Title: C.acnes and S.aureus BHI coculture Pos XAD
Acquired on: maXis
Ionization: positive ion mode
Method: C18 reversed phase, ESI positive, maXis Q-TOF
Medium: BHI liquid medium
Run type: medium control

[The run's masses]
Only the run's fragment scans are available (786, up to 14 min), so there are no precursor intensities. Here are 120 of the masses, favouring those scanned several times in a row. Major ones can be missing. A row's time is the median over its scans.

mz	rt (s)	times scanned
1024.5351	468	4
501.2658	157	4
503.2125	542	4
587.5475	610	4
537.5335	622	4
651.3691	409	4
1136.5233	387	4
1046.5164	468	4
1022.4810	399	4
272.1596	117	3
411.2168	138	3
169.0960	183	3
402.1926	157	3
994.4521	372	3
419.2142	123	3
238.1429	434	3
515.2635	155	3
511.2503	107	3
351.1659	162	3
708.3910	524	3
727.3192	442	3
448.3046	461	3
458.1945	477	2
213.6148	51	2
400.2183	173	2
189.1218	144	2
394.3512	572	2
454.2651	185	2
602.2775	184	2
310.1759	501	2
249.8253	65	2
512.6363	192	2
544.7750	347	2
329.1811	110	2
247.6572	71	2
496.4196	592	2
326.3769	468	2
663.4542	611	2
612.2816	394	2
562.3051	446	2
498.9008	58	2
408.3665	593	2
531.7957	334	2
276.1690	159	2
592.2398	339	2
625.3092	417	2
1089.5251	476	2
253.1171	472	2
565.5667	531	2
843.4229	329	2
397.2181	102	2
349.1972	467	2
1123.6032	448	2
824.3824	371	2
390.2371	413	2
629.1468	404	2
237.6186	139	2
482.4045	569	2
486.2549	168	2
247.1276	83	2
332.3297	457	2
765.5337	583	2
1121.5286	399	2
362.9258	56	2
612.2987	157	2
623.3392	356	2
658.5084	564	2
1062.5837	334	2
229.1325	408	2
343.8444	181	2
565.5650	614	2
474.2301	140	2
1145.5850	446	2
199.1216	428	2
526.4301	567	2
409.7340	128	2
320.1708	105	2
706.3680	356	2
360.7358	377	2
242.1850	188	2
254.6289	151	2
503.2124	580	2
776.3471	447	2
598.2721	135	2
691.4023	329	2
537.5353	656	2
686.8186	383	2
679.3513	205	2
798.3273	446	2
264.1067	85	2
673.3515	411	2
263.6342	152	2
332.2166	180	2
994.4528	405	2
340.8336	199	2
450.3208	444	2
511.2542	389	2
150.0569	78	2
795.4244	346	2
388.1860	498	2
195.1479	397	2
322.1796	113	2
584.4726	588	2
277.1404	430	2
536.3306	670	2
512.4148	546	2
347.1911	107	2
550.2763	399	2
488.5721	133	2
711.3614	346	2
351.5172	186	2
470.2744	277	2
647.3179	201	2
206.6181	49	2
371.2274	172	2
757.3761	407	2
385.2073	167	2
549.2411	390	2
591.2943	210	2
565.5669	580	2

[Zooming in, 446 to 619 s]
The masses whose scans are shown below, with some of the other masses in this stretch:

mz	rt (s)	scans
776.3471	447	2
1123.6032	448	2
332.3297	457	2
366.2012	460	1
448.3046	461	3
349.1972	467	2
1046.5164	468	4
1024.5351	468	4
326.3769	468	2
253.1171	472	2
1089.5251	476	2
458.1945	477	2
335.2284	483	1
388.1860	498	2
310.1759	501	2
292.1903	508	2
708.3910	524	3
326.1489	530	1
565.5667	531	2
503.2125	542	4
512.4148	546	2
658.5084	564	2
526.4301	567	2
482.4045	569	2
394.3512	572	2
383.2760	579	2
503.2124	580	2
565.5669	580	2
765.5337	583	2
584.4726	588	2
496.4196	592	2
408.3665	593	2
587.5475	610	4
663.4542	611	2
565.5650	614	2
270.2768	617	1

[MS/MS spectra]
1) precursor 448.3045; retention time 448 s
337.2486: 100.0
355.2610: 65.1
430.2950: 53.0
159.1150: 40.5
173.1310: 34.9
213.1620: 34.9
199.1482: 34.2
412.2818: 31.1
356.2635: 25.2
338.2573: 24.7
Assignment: Likely formula C26H41NO5 ([M+H]+, ion C26H42NO5+). Likely class: Steroids and steroid derivatives.
Fragment ions: m/z 159.1150 C12H15+; m/z 173.1310 C13H17+; m/z 213.1620 C16H21+; m/z 337.2486 C24H33O+; m/z 338.2573 C24H34O+•; m/z 355.2610 C24H35O2+ loss of C2H7NO3; m/z 412.2818 C26H38NO3+ loss of 2 H2O

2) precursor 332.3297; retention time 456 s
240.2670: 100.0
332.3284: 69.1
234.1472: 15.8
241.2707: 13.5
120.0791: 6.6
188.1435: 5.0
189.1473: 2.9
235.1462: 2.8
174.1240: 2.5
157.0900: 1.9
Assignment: Tentatively Benzyl-dimethyl-tetradecylammonium, CCCCCCCCCCCCCC[N+](C)(C)Cc1ccccc1 or a related isomer (C23H42N, [M]+). Likely class: Benzene and substituted derivatives.
Fragment ions: m/z 120.0791 C8H10N+; m/z 240.2670 C16H34N+ loss of C7H8; m/z 332.3284 precursor

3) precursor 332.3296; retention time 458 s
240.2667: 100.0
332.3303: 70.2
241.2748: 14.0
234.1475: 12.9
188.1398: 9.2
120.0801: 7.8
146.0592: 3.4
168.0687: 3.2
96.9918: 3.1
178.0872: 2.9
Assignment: Tentatively Benzyl-dimethyl-tetradecylammonium, CCCCCCCCCCCCCC[N+](C)(C)Cc1ccccc1 or a related isomer (C23H42N, [M]+). Likely class: Benzene and substituted derivatives.
Fragment ions: m/z 120.0801 C8H10N+; m/z 240.2667 C16H34N+ loss of C7H8

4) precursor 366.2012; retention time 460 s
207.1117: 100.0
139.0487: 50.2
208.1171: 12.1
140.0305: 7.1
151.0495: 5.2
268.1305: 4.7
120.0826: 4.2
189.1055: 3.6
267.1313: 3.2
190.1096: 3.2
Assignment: Likely formula C18H27N3O5 ([M+H]+, ion C18H28N3O5+). Likely class: Carboxylic acids and derivatives.
Fragment ions: m/z 139.0487 C6H7N2O2+; m/z 151.0495 C7H7N2O2+; m/z 207.1117 C11H15N2O2+; m/z 268.1305 C17H18NO2+

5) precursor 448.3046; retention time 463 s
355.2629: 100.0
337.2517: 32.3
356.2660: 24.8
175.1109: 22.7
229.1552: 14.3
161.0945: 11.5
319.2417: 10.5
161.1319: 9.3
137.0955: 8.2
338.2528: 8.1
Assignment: Composition C26H42NO5+; not identified further.

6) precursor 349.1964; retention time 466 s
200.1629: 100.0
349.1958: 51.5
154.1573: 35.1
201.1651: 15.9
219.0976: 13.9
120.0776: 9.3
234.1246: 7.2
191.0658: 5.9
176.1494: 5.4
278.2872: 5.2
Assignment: Formula candidates: C15H29N2O7+ 0.24. Low-mass fragments fit 154.1573 C10H20N+.

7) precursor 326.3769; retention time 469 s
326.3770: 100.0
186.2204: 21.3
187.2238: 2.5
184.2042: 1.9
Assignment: [M]+ of C22H48N: Didecyl-dimethylammonium, CCCCCCCCCC[N+](C)(C)CCCCCCCCCC, or an isomer much like it. Likely class: Organonitrogen compounds.
Fragment ions: m/z 184.2042 C12H26N+; m/z 186.2204 C12H28N+; m/z 326.3770 precursor

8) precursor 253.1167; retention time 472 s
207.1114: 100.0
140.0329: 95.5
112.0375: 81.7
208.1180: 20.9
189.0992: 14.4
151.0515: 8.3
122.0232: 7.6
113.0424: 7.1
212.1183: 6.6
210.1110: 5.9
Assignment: Likely formula C12H16N2O4 ([M+H]+, ion C12H17N2O4+). Likely class: Carboxylic acids and derivatives.
Fragment ions: m/z 112.0375 C5H6NO2+; m/z 122.0232 C6H4NO2+; m/z 140.0329 C6H6NO3+; m/z 207.1114 C11H15N2O2+ loss of CH2O2; m/z 208.1180 C11H16N2O2+•; m/z 210.1110 C11H16NO3+ loss of HNCO
Structure candidates for C12H16N2O4 [M+H]+, most likely first: CC(C)CC(NC(=O)c1cccc(=O)[nH]1)C(=O)O, p=7%; CC(C)CC(NC(=O)c1ncccc1O)C(=O)O (in silico), p=5%; CCC(C)C(NC(=O)c1ncccc1O)C(=O)O, p=3%; none of these, p=85%

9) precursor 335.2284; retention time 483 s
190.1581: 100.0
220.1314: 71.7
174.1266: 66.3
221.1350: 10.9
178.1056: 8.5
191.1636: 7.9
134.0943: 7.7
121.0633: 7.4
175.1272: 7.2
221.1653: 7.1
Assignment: Formula candidates: C14H31N4O5+ 0.22.

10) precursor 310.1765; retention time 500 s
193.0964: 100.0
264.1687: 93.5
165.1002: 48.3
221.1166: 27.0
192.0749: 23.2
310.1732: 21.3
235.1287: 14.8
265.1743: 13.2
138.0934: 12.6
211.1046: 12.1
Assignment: Likely formula C15H23N3O4 ([M+H]+, ion C15H24N3O4+). Likely class: Carboxylic acids and derivatives.
Fragment ions: m/z 165.1002 C9H13N2O+; m/z 192.0749 C9H10N3O2+; m/z 193.0964 C10H13N2O2+; m/z 211.1046 C10H15N2O3+ loss of C5H9NO; m/z 221.1166 C13H17O3+ loss of C2H7N3O; m/z 235.1287 C12H17N3O2+•; m/z 264.1687 C14H22N3O2+ loss of CH2O2; m/z 310.1732 precursor

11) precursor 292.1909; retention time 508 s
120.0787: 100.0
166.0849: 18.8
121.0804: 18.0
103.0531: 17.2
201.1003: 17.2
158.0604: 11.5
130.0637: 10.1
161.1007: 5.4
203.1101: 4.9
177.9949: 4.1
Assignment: Likely formula C17H25NO3 ([M+H]+, ion C17H26NO3+). Likely class: Carboxylic acids and derivatives. A better scan would help confirm this.
Fragment ions: m/z 103.0531 C8H7+; m/z 120.0787 C8H10N+; m/z 130.0637 C9H8N+; m/z 166.0849 C9H12NO2+

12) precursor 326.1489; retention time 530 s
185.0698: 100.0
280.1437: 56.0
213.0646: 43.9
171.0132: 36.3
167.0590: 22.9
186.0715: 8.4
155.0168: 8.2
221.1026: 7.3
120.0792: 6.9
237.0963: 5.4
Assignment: Likely formula C18H19N3O3 ([M+H]+, ion C18H20N3O3+).
Fragment ions: m/z 120.0792 C8H10N+; m/z 167.0590 C11H7N2+; m/z 185.0698 C11H9N2O+; m/z 213.0646 C12H9N2O2+; m/z 280.1437 C17H18N3O+ loss of CH2O2
Structure candidates for C18H19N3O3 [M+H]+, most likely first: CC(C)CC(NC(=O)c1cc2c(cn1)[nH]c1ccccc12)C(=O)O, p=51%; CCC(C)C(NC(=O)c1cc2c(cn1)[nH]c1ccccc12)C(=O)O, p=7%; none of these, p=42%

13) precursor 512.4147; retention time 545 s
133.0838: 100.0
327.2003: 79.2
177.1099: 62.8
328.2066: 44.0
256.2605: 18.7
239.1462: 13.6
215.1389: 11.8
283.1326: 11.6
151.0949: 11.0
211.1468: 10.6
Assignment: Likely formula C26H54O8 ([M+NH4]+, ion C26H58NO8+). Likely class: Organooxygen compounds.
Fragment ions: m/z 133.0838 C6H13O3+; m/z 151.0949 C6H15O4+; m/z 177.1099 C8H17O4+; m/z 211.1468 C16H19+; m/z 239.1462 C10H23O6+; m/z 256.2605 C16H34NO+; m/z 327.2003 C14H31O8+
Structure candidates for C26H54O8 [M+NH4]+, most likely first: Dodecylheptaglycol, CCCCCCCCCCCCOCCOCCOCCOCCOCCOCCOCCO, p=38%; CCCCCCCC(CCCC)OCCOCCOCCOCCOCCOCCOCCO, p=3%; none of these, p=59%

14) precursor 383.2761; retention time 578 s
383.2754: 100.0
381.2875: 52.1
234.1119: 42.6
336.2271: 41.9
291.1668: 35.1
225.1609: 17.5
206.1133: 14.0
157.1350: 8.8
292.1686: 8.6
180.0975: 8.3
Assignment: Unknown.

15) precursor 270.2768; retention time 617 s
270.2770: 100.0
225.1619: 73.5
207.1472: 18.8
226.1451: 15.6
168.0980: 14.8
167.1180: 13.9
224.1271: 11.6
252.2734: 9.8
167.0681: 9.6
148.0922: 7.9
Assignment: No annotation.

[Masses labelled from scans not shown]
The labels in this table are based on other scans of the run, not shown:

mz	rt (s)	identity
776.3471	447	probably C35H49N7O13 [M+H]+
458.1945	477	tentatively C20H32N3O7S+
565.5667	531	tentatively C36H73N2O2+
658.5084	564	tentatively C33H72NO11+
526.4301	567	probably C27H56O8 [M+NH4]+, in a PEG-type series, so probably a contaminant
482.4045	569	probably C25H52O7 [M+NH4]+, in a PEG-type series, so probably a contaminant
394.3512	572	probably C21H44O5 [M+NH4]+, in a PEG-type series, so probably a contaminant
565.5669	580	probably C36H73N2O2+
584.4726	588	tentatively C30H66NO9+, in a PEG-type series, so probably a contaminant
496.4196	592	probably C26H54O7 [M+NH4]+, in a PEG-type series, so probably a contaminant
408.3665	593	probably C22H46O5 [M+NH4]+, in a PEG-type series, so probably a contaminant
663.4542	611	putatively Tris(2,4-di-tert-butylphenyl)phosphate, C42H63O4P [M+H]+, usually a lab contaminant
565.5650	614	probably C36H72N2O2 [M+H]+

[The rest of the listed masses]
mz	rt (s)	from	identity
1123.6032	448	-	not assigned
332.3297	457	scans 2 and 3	tentatively Benzyl-dimethyl-tetradecylammonium or an isomer, C23H42N [M]+, usually a lab contaminant
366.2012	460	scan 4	probably C18H27N3O5 [M+H]+
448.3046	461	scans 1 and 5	probably C26H41NO5 [M+H]+
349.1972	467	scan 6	not assigned
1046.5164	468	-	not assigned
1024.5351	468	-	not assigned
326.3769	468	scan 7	Didecyl-dimethylammonium or an isomer, C22H48N [M]+, usually a lab contaminant
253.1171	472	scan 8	probably C12H16N2O4 [M+H]+
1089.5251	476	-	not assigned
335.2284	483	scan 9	not assigned
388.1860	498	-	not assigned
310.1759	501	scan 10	probably C15H23N3O4 [M+H]+
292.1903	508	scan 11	probably C17H25NO3 [M+H]+
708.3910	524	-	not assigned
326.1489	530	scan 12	probably C18H19N3O3 [M+H]+
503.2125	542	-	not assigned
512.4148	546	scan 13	probably C26H54O8 [M+NH4]+
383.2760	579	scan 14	not assigned
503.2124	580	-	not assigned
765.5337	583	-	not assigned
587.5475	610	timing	probably [M+Na]+ of the molecule that gives 565.5650 (C36H72N2O2)
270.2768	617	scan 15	not assigned

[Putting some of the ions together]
- At 614 s, 2 masses probably come from one molecule, C36H72N2O2: 565.5650 [M+H]+ and 587.5475 [M+Na]+.